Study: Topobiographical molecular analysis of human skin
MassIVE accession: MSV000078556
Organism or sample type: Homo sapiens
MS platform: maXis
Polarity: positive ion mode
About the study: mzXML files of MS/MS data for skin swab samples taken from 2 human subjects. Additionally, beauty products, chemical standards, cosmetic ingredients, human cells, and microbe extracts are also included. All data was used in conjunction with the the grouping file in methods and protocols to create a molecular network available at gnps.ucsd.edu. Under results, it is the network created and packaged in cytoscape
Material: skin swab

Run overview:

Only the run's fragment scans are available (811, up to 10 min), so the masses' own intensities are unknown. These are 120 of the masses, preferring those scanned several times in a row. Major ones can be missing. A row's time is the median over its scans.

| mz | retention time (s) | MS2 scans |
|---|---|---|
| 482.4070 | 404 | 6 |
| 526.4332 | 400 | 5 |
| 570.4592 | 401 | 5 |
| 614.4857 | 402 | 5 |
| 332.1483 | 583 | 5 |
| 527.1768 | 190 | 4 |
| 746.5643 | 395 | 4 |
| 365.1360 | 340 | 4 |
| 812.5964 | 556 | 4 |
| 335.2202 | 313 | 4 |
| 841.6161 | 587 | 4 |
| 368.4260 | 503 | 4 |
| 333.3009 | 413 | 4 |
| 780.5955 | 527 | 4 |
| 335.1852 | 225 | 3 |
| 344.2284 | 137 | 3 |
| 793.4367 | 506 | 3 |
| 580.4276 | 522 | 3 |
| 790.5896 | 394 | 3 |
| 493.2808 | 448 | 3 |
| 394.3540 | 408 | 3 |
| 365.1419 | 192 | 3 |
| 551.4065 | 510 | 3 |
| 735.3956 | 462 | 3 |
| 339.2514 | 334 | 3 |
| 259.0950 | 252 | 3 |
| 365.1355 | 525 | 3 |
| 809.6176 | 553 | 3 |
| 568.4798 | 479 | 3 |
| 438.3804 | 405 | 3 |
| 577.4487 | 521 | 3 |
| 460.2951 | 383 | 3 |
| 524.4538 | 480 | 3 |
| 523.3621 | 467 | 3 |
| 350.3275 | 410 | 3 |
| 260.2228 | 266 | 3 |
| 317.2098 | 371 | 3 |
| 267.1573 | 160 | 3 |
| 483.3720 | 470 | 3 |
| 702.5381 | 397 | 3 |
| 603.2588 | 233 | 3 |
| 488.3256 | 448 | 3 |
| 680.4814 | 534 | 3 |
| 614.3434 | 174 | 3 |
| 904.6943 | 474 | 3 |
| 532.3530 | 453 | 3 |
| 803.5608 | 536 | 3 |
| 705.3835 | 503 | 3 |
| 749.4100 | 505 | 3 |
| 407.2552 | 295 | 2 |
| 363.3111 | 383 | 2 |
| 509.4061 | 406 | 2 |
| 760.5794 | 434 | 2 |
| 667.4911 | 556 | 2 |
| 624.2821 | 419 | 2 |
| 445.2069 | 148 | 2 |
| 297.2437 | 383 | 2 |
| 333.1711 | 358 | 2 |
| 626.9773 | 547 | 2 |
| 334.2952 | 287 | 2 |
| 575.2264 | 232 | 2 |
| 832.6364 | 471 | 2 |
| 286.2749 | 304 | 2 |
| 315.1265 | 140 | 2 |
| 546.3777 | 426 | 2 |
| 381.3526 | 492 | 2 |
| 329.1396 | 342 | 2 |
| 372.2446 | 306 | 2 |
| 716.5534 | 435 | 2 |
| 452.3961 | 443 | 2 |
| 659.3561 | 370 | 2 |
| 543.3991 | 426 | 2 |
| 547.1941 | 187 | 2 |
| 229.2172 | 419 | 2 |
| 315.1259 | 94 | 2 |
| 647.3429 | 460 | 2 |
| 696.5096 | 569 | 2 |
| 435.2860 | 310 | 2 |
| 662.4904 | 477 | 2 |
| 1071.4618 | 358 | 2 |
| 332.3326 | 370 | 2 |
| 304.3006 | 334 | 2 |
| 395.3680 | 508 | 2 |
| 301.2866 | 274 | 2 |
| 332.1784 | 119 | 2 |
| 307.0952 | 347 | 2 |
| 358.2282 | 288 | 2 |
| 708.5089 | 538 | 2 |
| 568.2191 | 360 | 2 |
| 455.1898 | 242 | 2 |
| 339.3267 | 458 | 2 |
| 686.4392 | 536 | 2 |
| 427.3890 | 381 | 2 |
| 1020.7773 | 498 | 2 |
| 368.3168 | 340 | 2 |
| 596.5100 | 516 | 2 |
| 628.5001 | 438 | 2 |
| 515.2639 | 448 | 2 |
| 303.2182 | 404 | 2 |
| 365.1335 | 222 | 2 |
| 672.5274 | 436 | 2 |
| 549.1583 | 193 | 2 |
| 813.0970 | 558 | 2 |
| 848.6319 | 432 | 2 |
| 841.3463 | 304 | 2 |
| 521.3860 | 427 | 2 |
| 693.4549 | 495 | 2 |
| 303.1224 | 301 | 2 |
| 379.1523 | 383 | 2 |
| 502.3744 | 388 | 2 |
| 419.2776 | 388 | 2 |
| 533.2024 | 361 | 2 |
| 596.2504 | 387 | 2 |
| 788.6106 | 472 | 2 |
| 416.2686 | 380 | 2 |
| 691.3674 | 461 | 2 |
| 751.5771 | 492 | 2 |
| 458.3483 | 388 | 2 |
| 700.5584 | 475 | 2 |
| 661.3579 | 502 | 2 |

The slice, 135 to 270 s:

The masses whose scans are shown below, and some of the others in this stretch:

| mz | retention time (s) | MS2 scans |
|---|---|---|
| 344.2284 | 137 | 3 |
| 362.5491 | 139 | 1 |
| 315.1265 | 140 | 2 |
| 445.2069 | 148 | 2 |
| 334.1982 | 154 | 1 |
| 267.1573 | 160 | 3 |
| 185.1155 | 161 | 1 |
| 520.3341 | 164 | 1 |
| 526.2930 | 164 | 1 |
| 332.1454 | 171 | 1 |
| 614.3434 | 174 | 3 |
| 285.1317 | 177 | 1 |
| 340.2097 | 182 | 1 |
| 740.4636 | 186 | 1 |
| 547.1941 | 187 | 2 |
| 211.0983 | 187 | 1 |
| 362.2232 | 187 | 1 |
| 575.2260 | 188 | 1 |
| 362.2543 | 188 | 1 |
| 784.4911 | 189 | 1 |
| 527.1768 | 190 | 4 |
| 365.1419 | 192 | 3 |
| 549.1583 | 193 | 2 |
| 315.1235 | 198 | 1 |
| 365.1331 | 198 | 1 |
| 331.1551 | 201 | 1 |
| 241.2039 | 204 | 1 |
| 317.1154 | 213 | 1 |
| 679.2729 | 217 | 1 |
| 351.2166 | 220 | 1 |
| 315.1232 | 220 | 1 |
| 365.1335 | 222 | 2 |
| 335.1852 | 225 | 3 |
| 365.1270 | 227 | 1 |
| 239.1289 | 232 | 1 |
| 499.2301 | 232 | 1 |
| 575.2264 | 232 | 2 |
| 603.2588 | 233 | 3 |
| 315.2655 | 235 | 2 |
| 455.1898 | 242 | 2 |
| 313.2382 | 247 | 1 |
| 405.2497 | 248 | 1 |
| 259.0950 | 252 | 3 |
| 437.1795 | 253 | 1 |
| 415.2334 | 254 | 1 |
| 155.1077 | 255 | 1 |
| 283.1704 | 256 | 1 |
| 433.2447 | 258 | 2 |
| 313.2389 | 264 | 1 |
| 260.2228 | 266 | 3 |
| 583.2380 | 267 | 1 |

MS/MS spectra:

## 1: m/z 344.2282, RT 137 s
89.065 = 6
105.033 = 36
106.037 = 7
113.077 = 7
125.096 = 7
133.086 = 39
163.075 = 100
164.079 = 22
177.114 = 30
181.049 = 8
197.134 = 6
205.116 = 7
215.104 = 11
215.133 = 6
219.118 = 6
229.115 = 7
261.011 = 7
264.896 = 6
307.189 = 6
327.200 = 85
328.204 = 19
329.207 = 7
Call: Ion formula C14H34NO8+; adduct and structure open. Confidence 1.00. Likely class: Organooxygen compounds.
Annotated peaks: m/z 327.200 C14H31O8+ loss of NH3; m/z 163.075 C10H11O2+; m/z 133.086 C6H13O3+; m/z 125.096 C8H13O+; m/z 105.033 C7H5O+

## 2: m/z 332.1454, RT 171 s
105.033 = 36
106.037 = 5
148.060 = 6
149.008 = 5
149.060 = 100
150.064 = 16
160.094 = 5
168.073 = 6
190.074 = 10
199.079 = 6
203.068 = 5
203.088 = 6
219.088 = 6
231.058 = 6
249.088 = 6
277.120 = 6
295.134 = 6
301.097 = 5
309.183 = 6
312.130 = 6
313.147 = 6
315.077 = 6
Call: [M+NH4]+ of C18H18O5; a weak lead is Diethylene glycol dibenzoate, O=C(OCCOCCOC(=O)c1ccccc1)c1ccccc1 or something close to it. Confidence 0.52.
Structure candidates for C18H18O5 [M+NH4]+, most likely first: Diethylene glycol dibenzoate, O=C(OCCOCCOC(=O)c1ccccc1)c1ccccc1 (26%); something else (74%)
Annotated peaks: m/z 249.088 C17H13O2+; m/z 203.088 C9H15O5+ loss of C9H7N; m/z 203.068 C12H11O3+ loss of C6H11NO2; m/z 160.094 C7H14NO3+ loss of C11H8O2; m/z 149.060 C9H9O2+ loss of C9H13NO3; m/z 105.033 C7H5O+

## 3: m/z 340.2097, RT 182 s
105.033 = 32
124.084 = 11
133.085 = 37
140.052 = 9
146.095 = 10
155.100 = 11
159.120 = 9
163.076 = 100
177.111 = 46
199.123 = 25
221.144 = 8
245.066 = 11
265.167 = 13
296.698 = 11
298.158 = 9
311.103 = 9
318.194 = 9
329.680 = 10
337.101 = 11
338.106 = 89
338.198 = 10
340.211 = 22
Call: Best ion formula, uncertain: C16H31NNaO5+. This ion alone may not settle the call. Confidence 0.63.
Annotated peaks: m/z 340.211 C16H31NNaO5+ precursor; m/z 298.158 C13H25NNaO5+ loss of C3H6; m/z 177.111 C8H17O4+ loss of C8H14NNaO; m/z 163.076 C10H11O2+; m/z 133.085 C6H13O3+; m/z 105.033 C7H5O+

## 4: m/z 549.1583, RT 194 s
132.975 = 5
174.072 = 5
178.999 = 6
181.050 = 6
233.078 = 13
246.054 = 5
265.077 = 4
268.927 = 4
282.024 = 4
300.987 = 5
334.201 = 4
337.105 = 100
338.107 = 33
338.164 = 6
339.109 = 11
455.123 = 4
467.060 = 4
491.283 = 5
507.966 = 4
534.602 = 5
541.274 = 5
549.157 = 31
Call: Best ion formula, uncertain: C24H30NaO13+. This ion alone may not settle the call. Confidence 0.78.
Annotated peaks: m/z 549.157 C24H30NaO13+ precursor; m/z 455.123 C22H24NaO9+ loss of C2H6O4; m/z 181.050 C9H9O4+

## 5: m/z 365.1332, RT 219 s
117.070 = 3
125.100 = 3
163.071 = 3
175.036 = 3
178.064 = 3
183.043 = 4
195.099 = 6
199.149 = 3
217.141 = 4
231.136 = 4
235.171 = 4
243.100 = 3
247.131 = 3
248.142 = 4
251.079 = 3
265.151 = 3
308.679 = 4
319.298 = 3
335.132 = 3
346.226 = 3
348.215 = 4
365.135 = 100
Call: Best ion formula, uncertain: C20H22NaO5+. This ion alone may not settle the call.

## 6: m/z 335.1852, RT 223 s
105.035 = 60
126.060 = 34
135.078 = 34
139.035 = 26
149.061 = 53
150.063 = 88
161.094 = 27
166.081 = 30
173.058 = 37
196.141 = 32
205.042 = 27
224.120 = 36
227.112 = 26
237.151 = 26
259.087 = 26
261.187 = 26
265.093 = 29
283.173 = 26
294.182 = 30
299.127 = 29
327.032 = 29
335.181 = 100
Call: Best ion formula, uncertain: C17H28NaO5+. This ion alone may not settle the call.

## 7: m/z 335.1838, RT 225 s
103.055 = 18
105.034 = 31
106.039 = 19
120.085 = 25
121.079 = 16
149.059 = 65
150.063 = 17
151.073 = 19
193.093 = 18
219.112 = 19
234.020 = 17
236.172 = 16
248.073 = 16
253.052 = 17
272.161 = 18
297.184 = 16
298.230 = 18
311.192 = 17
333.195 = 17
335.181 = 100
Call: Best ion formula, uncertain: C17H28NaO5+. This ion alone may not settle the call. Confidence 0.77.
Annotated peaks: m/z 335.181 C17H28NaO5+ precursor; m/z 149.059 C9H9O2+; m/z 105.034 C7H5O+; m/z 103.055 C8H7+

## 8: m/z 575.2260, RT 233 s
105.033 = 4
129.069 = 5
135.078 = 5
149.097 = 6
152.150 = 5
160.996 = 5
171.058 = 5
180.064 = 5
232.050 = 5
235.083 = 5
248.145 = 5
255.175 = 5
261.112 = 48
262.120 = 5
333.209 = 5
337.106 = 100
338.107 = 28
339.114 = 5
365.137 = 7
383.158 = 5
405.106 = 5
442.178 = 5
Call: Best ion formula, uncertain: C31H36NaO9+. Confidence 0.60.
Annotated peaks: m/z 261.112 C15H17O4+; m/z 255.175 C18H23O+; m/z 129.069 C10H9+; m/z 105.033 C7H5O+

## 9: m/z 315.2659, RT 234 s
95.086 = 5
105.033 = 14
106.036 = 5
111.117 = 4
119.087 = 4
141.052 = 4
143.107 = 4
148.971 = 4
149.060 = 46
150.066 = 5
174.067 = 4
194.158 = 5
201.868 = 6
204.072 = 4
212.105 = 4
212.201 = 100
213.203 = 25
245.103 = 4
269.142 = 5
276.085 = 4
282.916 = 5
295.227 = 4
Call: [M+H]+ of C17H34N2O3; best candidate, uncertain: carboxymethyl-[3-(decanoylamino)propyl]-dimethylazanium, CCCCCCCCCC(=O)NCCC[N+](C)(C)CC(=O)O. This scan alone may not settle the call. Confidence 0.62.
Structure candidates for C17H35N2O3 [M+H]+, most likely first: carboxymethyl-[3-(decanoylamino)propyl]-dimethylazanium, CCCCCCCCCC(=O)NCCC[N+](C)(C)CC(=O)O (62%); something else (38%)
Annotated peaks: m/z 212.201 C13H26NO+ loss of C4H9NO2; m/z 149.060 C9H9O2+; m/z 143.107 C8H15O2+ loss of C9H20N2O; m/z 105.033 C7H5O+; m/z 95.086 C7H11+

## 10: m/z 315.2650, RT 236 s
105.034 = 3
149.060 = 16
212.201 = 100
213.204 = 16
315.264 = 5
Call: [M+H]+ of C17H34N2O3; best candidate, uncertain: 2-[3-(decanoylamino)propyl-dimethylazaniumyl]acetate, CCCCCCCCCC(=O)NCCC[N+](C)(C)CC(=O)[O-]. Confidence 0.53.
Structure candidates for C17H34N2O3 [M+H]+, most likely first: 2-[3-(decanoylamino)propyl-dimethylazaniumyl]acetate, CCCCCCCCCC(=O)NCCC[N+](C)(C)CC(=O)[O-] (53%); something else (47%)
Annotated peaks: m/z 315.264 C17H35N2O3+ precursor; m/z 212.201 C13H26NO+ loss of C4H9NO2; m/z 149.060 C9H9O2+

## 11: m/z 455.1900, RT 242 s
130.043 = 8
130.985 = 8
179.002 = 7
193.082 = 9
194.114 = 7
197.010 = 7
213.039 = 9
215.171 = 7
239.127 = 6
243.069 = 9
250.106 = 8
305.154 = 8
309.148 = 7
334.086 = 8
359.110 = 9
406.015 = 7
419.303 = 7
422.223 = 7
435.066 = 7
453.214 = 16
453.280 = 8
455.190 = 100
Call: Ion formula C20H32NaO10+; adduct and structure open. This ion alone may not settle the call.

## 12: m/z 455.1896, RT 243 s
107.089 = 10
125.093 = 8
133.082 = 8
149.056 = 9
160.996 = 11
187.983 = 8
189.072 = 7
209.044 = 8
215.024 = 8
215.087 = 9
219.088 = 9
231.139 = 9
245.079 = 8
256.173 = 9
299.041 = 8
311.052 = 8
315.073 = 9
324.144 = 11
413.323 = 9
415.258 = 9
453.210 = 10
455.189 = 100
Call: Ion formula C20H32NaO10+; adduct and structure open. This ion alone may not settle the call.

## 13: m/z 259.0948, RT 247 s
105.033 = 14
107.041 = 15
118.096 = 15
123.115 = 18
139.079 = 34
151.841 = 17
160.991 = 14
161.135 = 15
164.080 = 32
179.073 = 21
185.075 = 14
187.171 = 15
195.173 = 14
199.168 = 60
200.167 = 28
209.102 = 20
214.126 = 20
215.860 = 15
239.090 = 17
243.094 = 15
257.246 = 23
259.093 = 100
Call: Best ion formula, uncertain: C13H16NaO4+. This ion alone may not settle the call. Much of the strong signal is not assigned to this ion.

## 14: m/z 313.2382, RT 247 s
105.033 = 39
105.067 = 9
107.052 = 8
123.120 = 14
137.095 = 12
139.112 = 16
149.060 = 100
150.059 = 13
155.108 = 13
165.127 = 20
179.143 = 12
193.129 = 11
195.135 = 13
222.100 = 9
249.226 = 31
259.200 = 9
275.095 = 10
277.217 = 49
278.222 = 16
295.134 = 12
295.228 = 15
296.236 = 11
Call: Best ion formula, uncertain: C18H33O4+. Confidence 0.85.
Structure candidates for C18H32O4 [M+H]+, most likely first: 9,10-Dioxo-octadecanoic acid, CCCCCCCCC(=O)C(=O)CCCCCCCC(=O)O (4%); something else (96%)
Annotated peaks: m/z 295.228 C18H31O3+ loss of H2O; m/z 277.217 C18H29O2+ loss of 2 H2O; m/z 195.135 C12H19O2+ loss of C6H14O2; m/z 179.143 C12H19O+ loss of C6H14O3; m/z 165.127 C11H17O+ loss of C7H16O3; m/z 149.060 C9H9O2+; m/z 139.112 C9H15O+ loss of C9H18O3; m/z 137.095 C9H13O+ loss of C9H20O3; m/z 105.033 C7H5O+

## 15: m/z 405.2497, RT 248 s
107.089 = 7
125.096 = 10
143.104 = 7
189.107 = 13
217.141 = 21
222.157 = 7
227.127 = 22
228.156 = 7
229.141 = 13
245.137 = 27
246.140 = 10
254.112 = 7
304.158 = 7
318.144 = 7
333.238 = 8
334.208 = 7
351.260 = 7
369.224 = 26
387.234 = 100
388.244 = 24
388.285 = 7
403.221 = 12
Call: Best ion formula, uncertain: C20H37O8+.
Annotated peaks: m/z 387.234 C20H35O7+ loss of H2O; m/z 369.224 C20H33O6+ loss of 2 H2O; m/z 245.137 C12H21O5+ loss of C8H16O3; m/z 229.141 C12H21O4+ loss of C8H16O4; m/z 227.127 C12H19O4+ loss of C8H18O4; m/z 217.141 C11H21O4+ loss of C9H16O4; m/z 143.104 C8H15O2+; m/z 125.096 C8H13O+

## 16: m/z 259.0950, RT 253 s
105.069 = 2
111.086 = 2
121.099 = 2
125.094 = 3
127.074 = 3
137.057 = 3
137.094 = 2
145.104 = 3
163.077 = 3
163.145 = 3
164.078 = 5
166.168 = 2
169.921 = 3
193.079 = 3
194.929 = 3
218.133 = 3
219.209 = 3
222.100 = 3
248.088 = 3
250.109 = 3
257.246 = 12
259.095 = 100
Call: Best ion formula, uncertain: C13H16NaO4+. This ion alone may not settle the call.

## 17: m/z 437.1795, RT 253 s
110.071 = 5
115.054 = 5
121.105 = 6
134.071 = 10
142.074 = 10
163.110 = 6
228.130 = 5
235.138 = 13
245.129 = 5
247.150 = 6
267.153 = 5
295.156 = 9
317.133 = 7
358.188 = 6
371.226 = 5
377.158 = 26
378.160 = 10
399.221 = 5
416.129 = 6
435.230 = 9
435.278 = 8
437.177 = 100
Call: Best ion formula, uncertain: C20H30NaO9+. This scan alone may not settle the call. Confidence 0.75.
Annotated peaks: m/z 437.177 C20H30NaO9+ precursor; m/z 295.156 C16H23O5+ loss of C4H7NaO4; m/z 267.153 C13H24NaO4+ loss of C7H6O5; m/z 247.150 C12H23O5+ loss of C8H7NaO4; m/z 115.054 C9H7+

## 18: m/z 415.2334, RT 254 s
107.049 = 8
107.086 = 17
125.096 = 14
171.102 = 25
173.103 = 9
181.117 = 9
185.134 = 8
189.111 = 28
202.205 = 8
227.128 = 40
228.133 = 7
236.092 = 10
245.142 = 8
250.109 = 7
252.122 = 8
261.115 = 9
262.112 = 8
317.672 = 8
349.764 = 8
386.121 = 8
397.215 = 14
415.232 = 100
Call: Best ion formula, uncertain: C21H35O8+. Possibly formed in the source.

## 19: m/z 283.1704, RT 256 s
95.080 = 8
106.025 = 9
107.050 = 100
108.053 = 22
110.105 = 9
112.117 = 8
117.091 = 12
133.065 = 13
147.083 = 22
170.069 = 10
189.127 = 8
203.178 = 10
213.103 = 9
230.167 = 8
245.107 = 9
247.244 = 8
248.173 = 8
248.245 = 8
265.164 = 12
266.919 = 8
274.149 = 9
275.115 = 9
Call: Best ion formula, uncertain: C19H23O2+. This scan alone may not settle the call. Confidence 0.76.
Annotated peaks: m/z 189.127 C13H17O+ loss of C6H6O; m/z 133.065 C9H9O+ loss of C10H14O; m/z 117.091 C6H13O2+ loss of C13H10; m/z 107.050 C7H7O+ loss of C12H16O

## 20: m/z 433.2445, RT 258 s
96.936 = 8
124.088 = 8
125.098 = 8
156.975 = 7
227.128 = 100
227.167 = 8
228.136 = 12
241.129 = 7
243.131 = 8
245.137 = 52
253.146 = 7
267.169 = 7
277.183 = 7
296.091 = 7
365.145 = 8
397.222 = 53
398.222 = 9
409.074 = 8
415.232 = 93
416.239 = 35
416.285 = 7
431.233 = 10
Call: Best ion formula, uncertain: C21H37O9+.
Annotated peaks: m/z 415.232 C21H35O8+ loss of H2O; m/z 397.222 C21H33O7+ loss of 2 H2O; m/z 245.137 C12H21O5+ loss of C9H16O4; m/z 241.129 C9H21O7+ loss of C12H16O2; m/z 227.128 C12H19O4+

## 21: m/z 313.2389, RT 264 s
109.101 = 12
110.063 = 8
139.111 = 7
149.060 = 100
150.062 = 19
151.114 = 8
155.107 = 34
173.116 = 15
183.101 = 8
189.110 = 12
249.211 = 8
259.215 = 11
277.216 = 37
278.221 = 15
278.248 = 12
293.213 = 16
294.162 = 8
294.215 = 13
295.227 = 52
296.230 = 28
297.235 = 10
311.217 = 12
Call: Best ion formula, uncertain: C18H33O4+. Confidence 0.60.
Structure candidates for C18H32O4 [M+H]+, most likely first: 9,10-Dioxo-octadecanoic acid, CCCCCCCCC(=O)C(=O)CCCCCCCC(=O)O (13%); something else (87%)
Annotated peaks: m/z 295.227 C18H31O3+ loss of H2O; m/z 277.216 C18H29O2+ loss of 2 H2O; m/z 189.110 C9H17O4+ loss of C9H16; m/z 183.101 C10H15O3+ loss of C8H18O; m/z 173.116 C9H17O3+ loss of C9H16O; m/z 155.107 C9H15O2+ loss of C9H18O2; m/z 149.060 C9H9O2+; m/z 139.111 C9H15O+ loss of C9H18O3; m/z 109.101 C8H13+

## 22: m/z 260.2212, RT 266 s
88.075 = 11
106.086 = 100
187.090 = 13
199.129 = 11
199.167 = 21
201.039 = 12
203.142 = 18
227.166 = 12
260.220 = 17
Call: [M+H]+ of C14H29NO3; best candidate, uncertain: N,N-bis(2-hydroxyethyl)decanamide, CCCCCCCCCC(=O)N(CCO)CCO. This scan alone may not settle the call. Confidence 0.66.
Structure candidates for C14H29NO3 [M+H]+, most likely first: N,N-bis(2-hydroxyethyl)decanamide, CCCCCCCCCC(=O)N(CCO)CCO (66%); something else (34%)
Annotated peaks: m/z 260.220 C14H30NO3+ precursor; m/z 199.167 C12H23O2+ loss of C2H7NO; m/z 106.086 C4H12NO2+ loss of C10H18O; m/z 88.075 C4H10NO+ loss of C10H20O2

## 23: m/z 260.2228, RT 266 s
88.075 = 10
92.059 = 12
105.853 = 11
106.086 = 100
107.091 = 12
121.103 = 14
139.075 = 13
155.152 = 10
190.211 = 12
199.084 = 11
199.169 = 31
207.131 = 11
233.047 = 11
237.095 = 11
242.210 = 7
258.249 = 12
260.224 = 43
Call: Likely N,N-bis(2-hydroxyethyl)decanamide, CCCCCCCCCC(=O)N(CCO)CCO (C14H29NO3, [M+H]+). Confidence 0.72.
Structure candidates for C14H29NO3 [M+H]+, most likely first: N,N-bis(2-hydroxyethyl)decanamide, CCCCCCCCCC(=O)N(CCO)CCO (72%); something else (28%)
Annotated peaks: m/z 242.210 C14H28NO2+ loss of H2O; m/z 199.169 C12H23O2+ loss of C2H7NO; m/z 139.075 C8H11O2+; m/z 106.086 C4H12NO2+ (piece *N(CCO)CCO); m/z 88.075 C4H10NO+ loss of C10H20O2

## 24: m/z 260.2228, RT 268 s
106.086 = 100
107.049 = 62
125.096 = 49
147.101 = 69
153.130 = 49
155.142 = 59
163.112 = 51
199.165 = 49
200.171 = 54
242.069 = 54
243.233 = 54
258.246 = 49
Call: Best ion formula, uncertain: C14H30NO3+. This scan alone may not settle the call.

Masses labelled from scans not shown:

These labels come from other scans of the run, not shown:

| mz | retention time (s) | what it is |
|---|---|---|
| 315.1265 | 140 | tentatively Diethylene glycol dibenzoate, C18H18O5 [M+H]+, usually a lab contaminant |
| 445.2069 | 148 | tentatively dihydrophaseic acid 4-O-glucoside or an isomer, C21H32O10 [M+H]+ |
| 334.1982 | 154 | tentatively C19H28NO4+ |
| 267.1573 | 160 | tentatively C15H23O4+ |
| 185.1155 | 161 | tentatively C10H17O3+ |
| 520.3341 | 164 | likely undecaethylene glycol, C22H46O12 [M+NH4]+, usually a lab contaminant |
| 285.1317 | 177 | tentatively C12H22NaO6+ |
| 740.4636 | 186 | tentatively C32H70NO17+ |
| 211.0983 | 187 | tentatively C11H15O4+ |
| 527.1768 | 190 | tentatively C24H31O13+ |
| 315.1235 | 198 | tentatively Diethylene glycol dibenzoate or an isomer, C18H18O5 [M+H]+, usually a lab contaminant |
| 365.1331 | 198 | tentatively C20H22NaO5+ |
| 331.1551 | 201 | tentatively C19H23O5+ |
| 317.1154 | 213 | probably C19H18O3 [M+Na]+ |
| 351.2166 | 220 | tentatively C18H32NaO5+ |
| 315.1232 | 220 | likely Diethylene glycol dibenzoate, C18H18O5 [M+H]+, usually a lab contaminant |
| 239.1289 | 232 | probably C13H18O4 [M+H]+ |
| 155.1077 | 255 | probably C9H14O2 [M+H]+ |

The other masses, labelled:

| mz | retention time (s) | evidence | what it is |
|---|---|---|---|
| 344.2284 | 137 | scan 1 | C14H34NO8+ |
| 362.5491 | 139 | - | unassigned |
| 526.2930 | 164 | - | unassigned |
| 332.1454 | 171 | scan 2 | tentatively Diethylene glycol dibenzoate or an isomer, C18H18O5 [M+NH4]+, usually a lab contaminant |
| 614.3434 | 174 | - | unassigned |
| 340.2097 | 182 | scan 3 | tentatively C16H31NNaO5+ |
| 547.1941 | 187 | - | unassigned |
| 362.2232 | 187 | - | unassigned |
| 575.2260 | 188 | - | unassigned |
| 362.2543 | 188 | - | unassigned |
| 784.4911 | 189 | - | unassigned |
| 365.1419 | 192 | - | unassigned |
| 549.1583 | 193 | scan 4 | tentatively C24H30NaO13+ |
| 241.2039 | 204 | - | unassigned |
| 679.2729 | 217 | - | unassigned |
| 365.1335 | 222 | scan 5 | tentatively C20H22NaO5+ |
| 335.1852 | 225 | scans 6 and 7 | tentatively C17H28NaO5+ |
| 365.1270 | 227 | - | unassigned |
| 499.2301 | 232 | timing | probably [2M+Na]+ of the molecule that gives 239.1289 (C13H18O4) |
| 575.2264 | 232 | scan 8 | tentatively C31H36NaO9+ |
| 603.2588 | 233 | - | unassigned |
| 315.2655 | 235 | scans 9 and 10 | tentatively carboxymethyl-[3-(decanoylamino)propyl]-dimethylazanium, C17H34N2O3 [M+H]+, usually a lab contaminant |
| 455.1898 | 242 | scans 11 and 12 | probably C20H32NaO10+ |
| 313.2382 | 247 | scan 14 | tentatively C18H33O4+ |
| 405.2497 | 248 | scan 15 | tentatively C20H37O8+ |
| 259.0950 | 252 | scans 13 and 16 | tentatively C13H16NaO4+ (the spectrum may be mixed) |
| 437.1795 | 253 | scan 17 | tentatively C20H30NaO9+ |
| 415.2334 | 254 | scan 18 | tentatively C21H35O8+ |
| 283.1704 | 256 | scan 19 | tentatively C19H23O2+ |
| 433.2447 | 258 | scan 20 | tentatively C21H37O9+ |
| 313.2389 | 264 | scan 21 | tentatively C18H33O4+ |
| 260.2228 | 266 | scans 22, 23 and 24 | likely N,N-bis(2-hydroxyethyl)decanamide, C14H29NO3 [M+H]+, usually a lab contaminant |
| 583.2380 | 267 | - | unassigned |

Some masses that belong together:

- At 232 s, 2 masses probably come from one molecule, C13H18O4: 239.1289 [M+H]+ and 499.2301 [2M+Na]+.